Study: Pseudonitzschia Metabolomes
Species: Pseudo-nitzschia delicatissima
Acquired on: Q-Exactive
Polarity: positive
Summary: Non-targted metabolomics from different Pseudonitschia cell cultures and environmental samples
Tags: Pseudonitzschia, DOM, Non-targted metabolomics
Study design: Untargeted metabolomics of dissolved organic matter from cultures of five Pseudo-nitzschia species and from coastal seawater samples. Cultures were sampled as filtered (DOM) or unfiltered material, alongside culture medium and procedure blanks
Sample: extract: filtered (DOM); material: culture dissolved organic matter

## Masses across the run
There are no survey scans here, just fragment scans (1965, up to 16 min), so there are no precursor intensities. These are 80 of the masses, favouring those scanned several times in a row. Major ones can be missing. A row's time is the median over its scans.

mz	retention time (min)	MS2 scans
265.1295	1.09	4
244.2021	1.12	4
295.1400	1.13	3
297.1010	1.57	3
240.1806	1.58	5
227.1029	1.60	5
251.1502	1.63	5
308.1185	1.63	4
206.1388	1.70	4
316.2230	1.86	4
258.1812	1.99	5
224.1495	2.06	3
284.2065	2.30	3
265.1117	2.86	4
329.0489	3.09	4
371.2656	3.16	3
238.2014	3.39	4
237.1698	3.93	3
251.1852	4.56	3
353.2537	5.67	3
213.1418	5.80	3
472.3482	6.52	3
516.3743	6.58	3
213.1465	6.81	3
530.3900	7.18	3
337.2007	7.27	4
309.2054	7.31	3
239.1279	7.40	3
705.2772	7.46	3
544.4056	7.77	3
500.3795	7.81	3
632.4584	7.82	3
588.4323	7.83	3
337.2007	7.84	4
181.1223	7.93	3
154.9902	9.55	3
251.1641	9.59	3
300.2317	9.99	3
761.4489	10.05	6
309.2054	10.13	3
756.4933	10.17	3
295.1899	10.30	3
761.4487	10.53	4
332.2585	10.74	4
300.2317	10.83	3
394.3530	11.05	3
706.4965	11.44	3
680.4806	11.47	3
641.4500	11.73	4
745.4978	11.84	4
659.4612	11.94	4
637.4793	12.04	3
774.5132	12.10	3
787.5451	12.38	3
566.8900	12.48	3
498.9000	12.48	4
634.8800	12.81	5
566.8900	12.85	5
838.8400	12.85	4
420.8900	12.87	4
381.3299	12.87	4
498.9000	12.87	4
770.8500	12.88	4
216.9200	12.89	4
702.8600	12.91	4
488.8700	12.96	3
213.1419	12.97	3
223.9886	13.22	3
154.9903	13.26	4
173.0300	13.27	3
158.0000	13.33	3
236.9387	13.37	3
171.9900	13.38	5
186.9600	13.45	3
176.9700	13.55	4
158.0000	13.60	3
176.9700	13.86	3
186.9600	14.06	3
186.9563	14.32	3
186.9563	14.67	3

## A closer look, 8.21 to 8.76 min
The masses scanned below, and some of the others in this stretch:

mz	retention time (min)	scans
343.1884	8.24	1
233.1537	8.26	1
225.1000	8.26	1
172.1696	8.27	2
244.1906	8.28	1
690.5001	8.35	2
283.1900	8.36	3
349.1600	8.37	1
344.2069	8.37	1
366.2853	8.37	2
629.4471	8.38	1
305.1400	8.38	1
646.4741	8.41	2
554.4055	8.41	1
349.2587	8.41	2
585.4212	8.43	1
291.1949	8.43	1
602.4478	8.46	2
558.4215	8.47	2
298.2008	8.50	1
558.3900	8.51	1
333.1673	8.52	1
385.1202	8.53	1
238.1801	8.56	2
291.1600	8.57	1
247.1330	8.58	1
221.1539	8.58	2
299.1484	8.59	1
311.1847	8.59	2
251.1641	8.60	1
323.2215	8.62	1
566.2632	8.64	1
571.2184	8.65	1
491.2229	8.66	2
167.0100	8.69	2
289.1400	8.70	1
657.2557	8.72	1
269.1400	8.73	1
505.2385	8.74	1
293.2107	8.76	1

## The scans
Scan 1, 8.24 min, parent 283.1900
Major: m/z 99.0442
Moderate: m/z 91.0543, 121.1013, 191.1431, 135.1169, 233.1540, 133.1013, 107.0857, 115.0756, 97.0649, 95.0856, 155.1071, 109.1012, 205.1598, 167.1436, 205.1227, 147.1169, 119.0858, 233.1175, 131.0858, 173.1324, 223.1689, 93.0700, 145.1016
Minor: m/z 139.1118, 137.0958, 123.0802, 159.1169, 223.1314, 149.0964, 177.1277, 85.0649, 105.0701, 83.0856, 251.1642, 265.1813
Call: Likely formula C16H26O4 ([M+H]+, ion C16H27O4+).
Annotated peaks: m/z 233.1540 C15H21O2+ | m/z 223.1689 C14H23O2+ (C2H4O2 lost) | m/z 205.1598 C14H21O+ (C2H6O3 lost) | m/z 205.1227 C13H17O2+ | m/z 191.1431 C13H19O+ (C3H8O3 lost) | m/z 173.1324 C13H17+ | m/z 167.1436 C11H19O+ | m/z 155.1071 C9H15O2+ | m/z 149.0964 C10H13O+ | m/z 147.1169 C11H15+ | m/z 145.1016 C11H13+ | m/z 139.1118 C9H15O+ | m/z 137.0958 C9H13O+ | m/z 135.1169 C10H15+ | m/z 133.1013 C10H13+ | m/z 131.0858 C10H11+ | m/z 123.0802 C8H11O+ | m/z 121.1013 C9H13+ | m/z 119.0858 C9H11+ | m/z 115.0756 C6H11O2+ | m/z 109.1012 C8H13+ | m/z 107.0857 C8H11+ | m/z 99.0442 C5H7O2+ | m/z 97.0649 C6H9O+ | m/z 95.0856 C7H11+ | m/z 93.0700 C7H9+ | m/z 91.0543 C7H7+

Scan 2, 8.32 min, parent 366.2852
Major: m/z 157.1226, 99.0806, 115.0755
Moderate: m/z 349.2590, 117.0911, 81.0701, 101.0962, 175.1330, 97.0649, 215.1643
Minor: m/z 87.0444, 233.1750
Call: Likely formula C18H36O6 ([M+NH4]+, ion C18H40NO6+).
Structure candidates for C18H36O6 [M+NH4]+, most likely first: C=CCOCC(C)OCC(C)OCC(C)OCC(C)OCC(C)O 17% | CC1COC(C)COC(C)COC(C)COC(C)COC(C)CO1 11% | 1,5,9,13,17,21-hexaoxacyclotetracosane, C1COCCCOCCCOCCCOCCCOCCCOC1 7% | C=CCOC(C)COC(C)COC(C)COC(C)COC(C)CO 4% | something else 61%
Annotated peaks: m/z 349.2590 C18H37O6+ (NH3 lost) | m/z 175.1330 C9H19O3+ | m/z 157.1226 C9H17O2+ | m/z 117.0911 C6H13O2+ | m/z 115.0755 C6H11O2+ | m/z 101.0962 C6H13O+ | m/z 99.0806 C6H11O+ | m/z 97.0649 C6H9O+ | m/z 81.0701 C6H9+

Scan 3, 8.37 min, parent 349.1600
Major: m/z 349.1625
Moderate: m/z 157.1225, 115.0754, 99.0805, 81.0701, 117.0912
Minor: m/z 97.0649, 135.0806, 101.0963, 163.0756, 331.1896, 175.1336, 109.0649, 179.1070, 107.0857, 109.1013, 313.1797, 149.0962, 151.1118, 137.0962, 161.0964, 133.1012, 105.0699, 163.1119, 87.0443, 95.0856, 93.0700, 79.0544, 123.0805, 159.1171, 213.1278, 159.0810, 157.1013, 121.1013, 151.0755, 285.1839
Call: Fragments with one fitting formula: 157.1225 C9H17O2+, 135.0806 C9H11O+, 117.0912 C6H13O2+, 115.0754 C6H11O2+, 101.0963 C6H13O+, 99.0805 C6H11O+, 97.0649 C6H9O+, 81.0701 C6H9+. Formula candidates: C14H25N2O8+ 0.40.

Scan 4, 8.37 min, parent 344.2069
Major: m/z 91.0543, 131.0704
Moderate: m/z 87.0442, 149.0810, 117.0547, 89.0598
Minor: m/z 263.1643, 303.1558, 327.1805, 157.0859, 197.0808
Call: Composition C17H30NO6+; not identified further. Class: Benzene and substituted derivatives.
Annotated peaks: m/z 149.0810 C6H13O4+ | m/z 131.0704 C6H11O3+ | m/z 117.0547 C5H9O3+ | m/z 91.0543 C7H7+ | m/z 89.0598 C4H9O2+ | m/z 87.0442 C4H7O2+

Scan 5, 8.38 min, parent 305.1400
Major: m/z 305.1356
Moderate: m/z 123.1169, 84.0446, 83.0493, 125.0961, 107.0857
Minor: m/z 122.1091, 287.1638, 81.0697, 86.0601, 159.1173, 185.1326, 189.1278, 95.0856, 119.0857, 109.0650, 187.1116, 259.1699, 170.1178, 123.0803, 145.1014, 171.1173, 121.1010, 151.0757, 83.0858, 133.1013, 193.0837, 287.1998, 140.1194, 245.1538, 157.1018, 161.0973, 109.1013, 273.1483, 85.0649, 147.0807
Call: Formula candidates: C18H17N4O+ 0.59. Top candidate: [M+H]+ of C18H16N4O. Under C18H17N4O+: fragments: 157.1018 C12H13+, 147.0807 C10H11O+, 145.1014 C11H13+, 133.1013 C10H13+, 123.0803 C8H11O+, 119.0857 C9H11+, 109.0650 C7H9O+, 107.0857 C8H11+, 95.0856 C7H11+, 86.0601 C4H8NO+, 85.0649 C5H9O+, 84.0446 C4H6NO+, 83.0858 C6H11+, 83.0493 C5H7O+, 81.0697 C6H9+.

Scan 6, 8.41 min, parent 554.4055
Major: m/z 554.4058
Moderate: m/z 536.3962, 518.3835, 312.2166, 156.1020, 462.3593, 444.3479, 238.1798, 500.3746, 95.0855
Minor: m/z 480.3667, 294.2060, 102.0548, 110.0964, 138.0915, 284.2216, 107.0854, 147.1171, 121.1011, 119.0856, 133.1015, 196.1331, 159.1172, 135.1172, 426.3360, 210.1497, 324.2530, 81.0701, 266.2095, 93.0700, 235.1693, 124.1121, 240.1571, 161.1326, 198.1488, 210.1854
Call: Composition C31H56NO7+; not identified further.
Annotated peaks: m/z 554.4058 precursor | m/z 536.3962 C31H54NO6+ (H2O lost) | m/z 518.3835 C31H52NO5+ (2 H2O lost) | m/z 500.3746 C31H50NO4+ (3 H2O lost) | m/z 462.3593 C28H48NO4+ (C3H8O3 lost) | m/z 444.3479 C28H46NO3+ | m/z 426.3360 C28H44NO2+ | m/z 324.2530 C19H34NO3+ | m/z 312.2166 C17H30NO4+ | m/z 294.2060 C17H28NO3+ | m/z 284.2216 C16H30NO3+ | m/z 238.1798 C14H24NO2+ | m/z 235.1693 C15H23O2+ | m/z 210.1854 C13H24NO+ | m/z 210.1497 C12H20NO2+ | m/z 198.1488 C11H20NO2+ | m/z 196.1331 C11H18NO2+ | m/z 161.1326 C12H17+ | m/z 159.1172 C12H15+ | m/z 156.1020 C8H14NO2+ | m/z 147.1171 C11H15+ | m/z 138.0915 C8H12NO+ | m/z 135.1172 C10H15+ | m/z 133.1015 C10H13+ | m/z 124.1121 C8H14N+ | m/z 121.1011 C9H13+ | m/z 119.0856 C9H11+ | m/z 110.0964 C7H12N+ | m/z 107.0854 C8H11+ | m/z 102.0548 C4H8NO2+ | m/z 95.0855 C7H11+ | m/z 93.0700 C7H9+ | m/z 81.0701 C6H9+

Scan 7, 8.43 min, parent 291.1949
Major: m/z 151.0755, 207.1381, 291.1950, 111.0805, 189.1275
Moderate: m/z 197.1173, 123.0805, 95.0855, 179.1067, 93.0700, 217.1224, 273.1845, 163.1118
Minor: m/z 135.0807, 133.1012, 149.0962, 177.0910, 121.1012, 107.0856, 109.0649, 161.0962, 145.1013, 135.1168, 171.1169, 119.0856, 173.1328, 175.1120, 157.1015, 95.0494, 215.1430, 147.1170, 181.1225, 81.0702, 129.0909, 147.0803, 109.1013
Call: Composition C18H27O3+; not identified further.
Annotated peaks: m/z 291.1950 precursor | m/z 273.1845 C18H25O2+ (H2O lost) | m/z 217.1224 C14H17O2+ (C4H10O lost) | m/z 207.1381 C13H19O2+ (C5H8O lost) | m/z 197.1173 C11H17O3+ (C7H10 lost) | m/z 189.1275 C13H17O+ | m/z 179.1067 C11H15O2+ | m/z 177.0910 C11H13O2+ | m/z 163.1118 C11H15O+ | m/z 151.0755 C9H11O2+ | m/z 149.0962 C10H13O+ | m/z 135.0807 C9H11O+ | m/z 133.1012 C10H13+ | m/z 123.0805 C8H11O+ | m/z 121.1012 C9H13+ | m/z 111.0805 C7H11O+ | m/z 95.0855 C7H11+ | m/z 93.0700 C7H9+

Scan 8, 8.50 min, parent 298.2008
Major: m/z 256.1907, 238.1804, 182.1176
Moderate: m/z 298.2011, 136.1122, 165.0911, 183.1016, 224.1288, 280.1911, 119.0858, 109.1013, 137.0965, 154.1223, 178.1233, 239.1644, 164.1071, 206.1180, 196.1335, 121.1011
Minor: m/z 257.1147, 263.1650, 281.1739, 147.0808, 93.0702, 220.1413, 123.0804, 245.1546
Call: Best ion formula, uncertain: C16H28NO4+.
Annotated peaks: m/z 298.2011 precursor | m/z 280.1911 C16H26NO3+ (H2O lost) | m/z 263.1650 C16H23O3+ (H2O + NH3 lost) | m/z 256.1907 C14H26NO3+ (C2H2O lost) | m/z 239.1644 C14H23O3+ (C2H5NO lost) | m/z 238.1804 C14H24NO2+ (C2H4O2 lost) | m/z 224.1288 C12H18NO3+ (C4H10O lost) | m/z 196.1335 C11H18NO2+ | m/z 183.1016 C10H15O3+ | m/z 182.1176 C10H16NO2+ | m/z 178.1233 C11H16NO+ | m/z 165.0911 C10H13O2+ | m/z 164.1071 C10H14NO+ | m/z 154.1223 C9H16NO+ | m/z 137.0965 C9H13O+ | m/z 136.1122 C9H14N+ | m/z 121.1011 C9H13+ | m/z 119.0858 C9H11+ | m/z 109.1013 C8H13+

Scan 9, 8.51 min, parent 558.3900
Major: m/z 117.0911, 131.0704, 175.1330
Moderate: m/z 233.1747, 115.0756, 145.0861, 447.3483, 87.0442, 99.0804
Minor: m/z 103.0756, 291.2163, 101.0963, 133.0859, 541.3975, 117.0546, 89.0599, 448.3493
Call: Fragments with one fitting formula: 145.0861 C7H13O3+, 131.0704 C6H11O3+, 117.0911 C6H13O2+, 115.0756 C6H11O2+, 99.0804 C6H11O+, 87.0442 C4H7O2+.

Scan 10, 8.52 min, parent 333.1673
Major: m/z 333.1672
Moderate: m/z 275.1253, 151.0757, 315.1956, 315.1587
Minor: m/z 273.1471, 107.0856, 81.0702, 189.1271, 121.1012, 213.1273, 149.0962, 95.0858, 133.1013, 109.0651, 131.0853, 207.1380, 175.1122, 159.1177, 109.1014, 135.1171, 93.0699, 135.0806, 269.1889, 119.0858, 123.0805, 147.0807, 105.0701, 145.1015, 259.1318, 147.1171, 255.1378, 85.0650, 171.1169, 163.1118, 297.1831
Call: Likely formula C17H26O5 ([M+Na]+, ion C17H26NaO5+).
Structure candidates for C17H26O5 [M+Na]+, most likely first: Cytosporin C, CCCCCC1=C(C=O)C2OC(C)(C)C(O)CC23OC3C1O 28% | CC1CC(O)C2CC3OC(C)(C)OC3CC23OC(=O)CC13C 5% | something else 67%
Annotated peaks: m/z 333.1672 precursor | m/z 275.1253 C14H20NaO4+ (C3H6O lost) | m/z 273.1471 C15H22NaO3+ (C2H4O2 lost) | m/z 255.1378 C17H19O2+ | m/z 213.1273 C15H17O+ | m/z 207.1380 C13H19O2+ | m/z 189.1271 C13H17O+ | m/z 175.1122 C12H15O+ | m/z 171.1169 C13H15+ | m/z 163.1118 C11H15O+ | m/z 159.1177 C12H15+ | m/z 151.0757 C9H11O2+ | m/z 149.0962 C10H13O+ | m/z 147.1171 C11H15+ | m/z 147.0807 C10H11O+ | m/z 145.1015 C11H13+ | m/z 135.1171 C10H15+ | m/z 135.0806 C9H11O+ | m/z 133.1013 C10H13+ | m/z 131.0853 C10H11+ | m/z 123.0805 C8H11O+ | m/z 121.1012 C9H13+ | m/z 119.0858 C9H11+ | m/z 109.1014 C8H13+ | m/z 109.0651 C7H9O+ | m/z 107.0856 C8H11+ | m/z 105.0701 C8H9+ | m/z 95.0858 C7H11+ | m/z 93.0699 C7H9+ | m/z 85.0650 C5H9O+ | m/z 81.0702 C6H9+

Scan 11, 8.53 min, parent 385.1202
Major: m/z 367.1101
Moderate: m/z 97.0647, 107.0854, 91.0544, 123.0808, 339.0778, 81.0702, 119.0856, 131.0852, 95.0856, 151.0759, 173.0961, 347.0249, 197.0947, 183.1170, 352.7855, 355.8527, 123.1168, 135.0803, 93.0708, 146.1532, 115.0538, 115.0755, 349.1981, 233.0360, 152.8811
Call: Mass differences fit H2O to 367.1101, C2H6O to 339.0778. Formula candidates: C22H22ClO4+ 0.55; C26H18NaO2+ 0.17. Under C22H22ClO4+: assigned ions: 367.1101 C22H20ClO3+, 339.0778 C20H16ClO3+, 233.0360 C13H10ClO2+, 183.1170 C14H15+, 173.0961 C12H13O+, 151.0759 C9H11O2+, 135.0803 C9H11O+, 131.0852 C10H11+, 123.1168 C9H15+, 123.0808 C8H11O+, 119.0856 C9H11+, 115.0755 C6H11O2+, 115.0538 C9H7+, 107.0854 C8H11+, 97.0647 C6H9O+, 95.0856 C7H11+, 93.0708 C7H9+, 91.0544 C7H7+, 81.0702 C6H9+.

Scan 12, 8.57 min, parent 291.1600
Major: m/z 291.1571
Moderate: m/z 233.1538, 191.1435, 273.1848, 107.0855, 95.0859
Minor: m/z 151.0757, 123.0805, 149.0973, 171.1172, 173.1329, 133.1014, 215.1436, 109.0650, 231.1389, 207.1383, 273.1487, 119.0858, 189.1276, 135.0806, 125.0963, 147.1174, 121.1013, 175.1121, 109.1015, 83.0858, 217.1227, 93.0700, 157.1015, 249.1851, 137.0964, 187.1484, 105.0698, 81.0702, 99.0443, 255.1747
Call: Mass differences fit H2O to 273.1487, C2H4O2 to 231.1389. Fragments with one fitting formula: 173.1329 C13H17+, 171.1172 C13H15+, 157.1015 C12H13+, 151.0757 C9H11O2+, 147.1174 C11H15+, 137.0964 C9H13O+, 135.0806 C9H11O+, 133.1014 C10H13+, 125.0963 C8H13O+, 123.0805 C8H11O+, 121.1013 C9H13+, 119.0858 C9H11+, 109.1015 C8H13+, 109.0650 C7H9O+, 107.0855 C8H11+, 105.0698 C8H9+, 99.0443 C5H7O2+, 95.0859 C7H11+, 93.0700 C7H9+, 83.0858 C6H11+, 81.0702 C6H9+.

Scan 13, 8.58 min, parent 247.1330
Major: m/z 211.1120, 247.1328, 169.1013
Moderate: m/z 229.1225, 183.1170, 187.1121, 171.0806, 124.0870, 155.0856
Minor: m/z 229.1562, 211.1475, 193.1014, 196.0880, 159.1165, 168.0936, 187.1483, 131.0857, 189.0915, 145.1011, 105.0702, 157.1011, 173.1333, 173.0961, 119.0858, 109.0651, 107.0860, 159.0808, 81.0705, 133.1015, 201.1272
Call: Composition C15H19O3+; not identified further.
Annotated peaks: m/z 247.1328 precursor | m/z 229.1225 C15H17O2+ (H2O lost) | m/z 211.1120 C15H15O+ (2 H2O lost) | m/z 193.1014 C15H13+ (3 H2O lost) | m/z 187.1121 C13H15O+ (C2H4O2 lost) | m/z 183.1170 C14H15+ (CH2O2 + H2O lost) | m/z 171.0806 C12H11O+ (C3H8O2 lost) | m/z 169.1013 C13H13+ (C2H6O3 lost) | m/z 155.0856 C12H11+ (C3H8O3 lost)

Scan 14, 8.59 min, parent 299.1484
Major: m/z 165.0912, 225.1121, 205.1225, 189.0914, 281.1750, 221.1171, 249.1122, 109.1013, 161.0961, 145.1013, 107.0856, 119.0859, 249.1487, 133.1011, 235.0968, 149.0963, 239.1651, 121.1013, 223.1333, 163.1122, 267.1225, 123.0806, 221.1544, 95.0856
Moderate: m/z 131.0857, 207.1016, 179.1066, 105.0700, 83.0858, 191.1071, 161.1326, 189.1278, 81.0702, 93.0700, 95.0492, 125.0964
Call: Likely formula C15H22O6 ([M+H]+, ion C15H23O6+).
Annotated peaks: m/z 267.1225 C14H19O5+ (CH4O lost) | m/z 249.1122 C14H17O4+ | m/z 235.0968 C13H15O4+ | m/z 225.1121 C12H17O4+ (C3H6O2 lost) | m/z 223.1333 C13H19O3+ (C2H4O3 lost) | m/z 221.1544 C14H21O2+ (CH2O4 lost) | m/z 221.1171 C13H17O3+ (C2H6O3 lost) | m/z 207.1016 C12H15O3+ (C3H8O3 lost) | m/z 205.1225 C13H17O2+ (C2H6O4 lost) | m/z 191.1071 C12H15O2+ | m/z 189.1278 C13H17O+ | m/z 189.0914 C12H13O2+ | m/z 179.1066 C11H15O2+ | m/z 165.0912 C10H13O2+ | m/z 163.1122 C11H15O+ | m/z 161.1326 C12H17+ | m/z 161.0961 C11H13O+ | m/z 149.0963 C10H13O+ | m/z 145.1013 C11H13+ | m/z 133.1011 C10H13+ | m/z 131.0857 C10H11+ | m/z 125.0964 C8H13O+ | m/z 123.0806 C8H11O+ | m/z 121.1013 C9H13+ | m/z 119.0859 C9H11+ | m/z 109.1013 C8H13+ | m/z 107.0856 C8H11+ | m/z 105.0700 C8H9+ | m/z 95.0856 C7H11+ | m/z 95.0492 C6H7O+ | m/z 93.0700 C7H9+ | m/z 83.0858 C6H11+ | m/z 81.0702 C6H9+

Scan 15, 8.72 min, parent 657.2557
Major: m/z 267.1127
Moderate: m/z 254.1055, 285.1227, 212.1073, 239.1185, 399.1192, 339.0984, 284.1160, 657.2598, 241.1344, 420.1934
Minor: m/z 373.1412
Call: Best ion formula, uncertain: C35H37N4O9+. Class: Tetrapyrroles and derivatives.
Annotated peaks: m/z 657.2598 precursor | m/z 399.1192 C20H19N2O7+ | m/z 339.0984 C18H15N2O5+ | m/z 285.1227 C16H17N2O3+ | m/z 267.1127 C16H15N2O2+ | m/z 254.1055 C15H14N2O2+• | m/z 241.1344 C15H17N2O+ | m/z 239.1185 C15H15N2O+ | m/z 212.1073 C14H14NO+

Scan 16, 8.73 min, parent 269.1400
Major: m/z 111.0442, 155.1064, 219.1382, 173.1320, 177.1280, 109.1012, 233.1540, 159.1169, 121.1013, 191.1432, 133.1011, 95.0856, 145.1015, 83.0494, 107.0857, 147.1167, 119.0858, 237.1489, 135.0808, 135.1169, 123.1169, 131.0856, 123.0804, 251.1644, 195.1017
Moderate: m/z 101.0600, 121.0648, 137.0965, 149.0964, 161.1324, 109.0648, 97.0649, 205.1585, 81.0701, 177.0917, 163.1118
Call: Fragments with one fitting formula: 173.1320 C13H17+, 163.1118 C11H15O+, 161.1324 C12H17+, 159.1169 C12H15+, 155.1064 C9H15O2+, 149.0964 C10H13O+, 147.1167 C11H15+, 145.1015 C11H13+, 137.0965 C9H13O+, 135.1169 C10H15+, 135.0808 C9H11O+, 133.1011 C10H13+, 131.0856 C10H11+, 123.1169 C9H15+, 123.0804 C8H11O+, 121.1013 C9H13+, 121.0648 C8H9O+, 119.0858 C9H11+, 111.0442 C6H7O2+, 109.1012 C8H13+, 109.0648 C7H9O+, 107.0857 C8H11+, 101.0600 C5H9O2+, 97.0649 C6H9O+, 95.0856 C7H11+, 83.0494 C5H7O+, 81.0701 C6H9+.

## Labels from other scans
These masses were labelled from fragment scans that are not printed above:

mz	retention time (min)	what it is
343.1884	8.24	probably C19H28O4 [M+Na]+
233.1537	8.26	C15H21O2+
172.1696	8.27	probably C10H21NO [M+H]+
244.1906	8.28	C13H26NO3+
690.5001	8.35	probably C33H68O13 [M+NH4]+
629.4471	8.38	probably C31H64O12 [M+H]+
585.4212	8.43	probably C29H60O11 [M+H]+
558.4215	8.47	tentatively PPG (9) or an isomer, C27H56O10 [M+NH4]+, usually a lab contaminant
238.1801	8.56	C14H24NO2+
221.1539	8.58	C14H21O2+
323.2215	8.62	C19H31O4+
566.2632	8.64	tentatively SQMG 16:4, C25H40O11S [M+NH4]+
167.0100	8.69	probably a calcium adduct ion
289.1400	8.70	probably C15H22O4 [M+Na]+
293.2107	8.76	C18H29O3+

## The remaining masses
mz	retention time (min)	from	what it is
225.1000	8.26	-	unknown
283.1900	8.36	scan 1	probably C16H26O4 [M+H]+
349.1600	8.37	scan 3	unknown
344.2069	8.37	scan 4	C17H30NO6+
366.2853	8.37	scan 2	probably C18H36O6 [M+NH4]+
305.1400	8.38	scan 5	unknown
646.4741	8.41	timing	probably [M+NH4]+ of the molecule that gives 629.4471 (C31H64O12)
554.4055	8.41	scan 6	C31H56NO7+
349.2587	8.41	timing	probably [M+H]+ of the molecule that gives 366.2853 (C18H36O6)
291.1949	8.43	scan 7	C18H27O3+
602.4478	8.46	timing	probably [M+NH4]+ of the molecule that gives 585.4212 (C29H60O11)
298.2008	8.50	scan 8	tentatively C16H28NO4+
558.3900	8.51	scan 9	unknown
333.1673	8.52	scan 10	probably C17H26O5 [M+Na]+
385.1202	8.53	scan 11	unknown
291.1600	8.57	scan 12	unknown
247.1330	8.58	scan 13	C15H19O3+
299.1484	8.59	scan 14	probably C15H22O6 [M+H]+
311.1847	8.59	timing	probably [M+H]+ of the molecule that gives 333.1673 (C17H26O5)
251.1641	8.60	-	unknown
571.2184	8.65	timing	probably [M+Na]+ of the molecule that gives 566.2632 (tentatively SQMG 16:4)
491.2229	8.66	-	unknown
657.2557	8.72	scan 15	tentatively C35H37N4O9+
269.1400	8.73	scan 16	unknown
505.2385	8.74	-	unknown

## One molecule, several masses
- At 8.37 min, 2 masses probably come from one molecule, C18H36O6: 366.2853 [M+NH4]+ and 349.2587 [M+H]+.
- At 8.38 min, 2 masses probably come from one molecule, C31H64O12: 629.4471 [M+H]+ and 646.4741 [M+NH4]+.
- At 8.43 min, 2 masses probably come from one molecule, C29H60O11: 585.4212 [M+H]+ and 602.4478 [M+NH4]+.
- At 8.52 min, 2 masses probably come from one molecule, C17H26O5: 333.1673 [M+Na]+ and 311.1847 [M+H]+.
- At 8.64 min, 2 masses probably come from one molecule, tentatively SQMG 16:4 (C25H40O11S): 566.2632 [M+NH4]+ and 571.2184 [M+Na]+.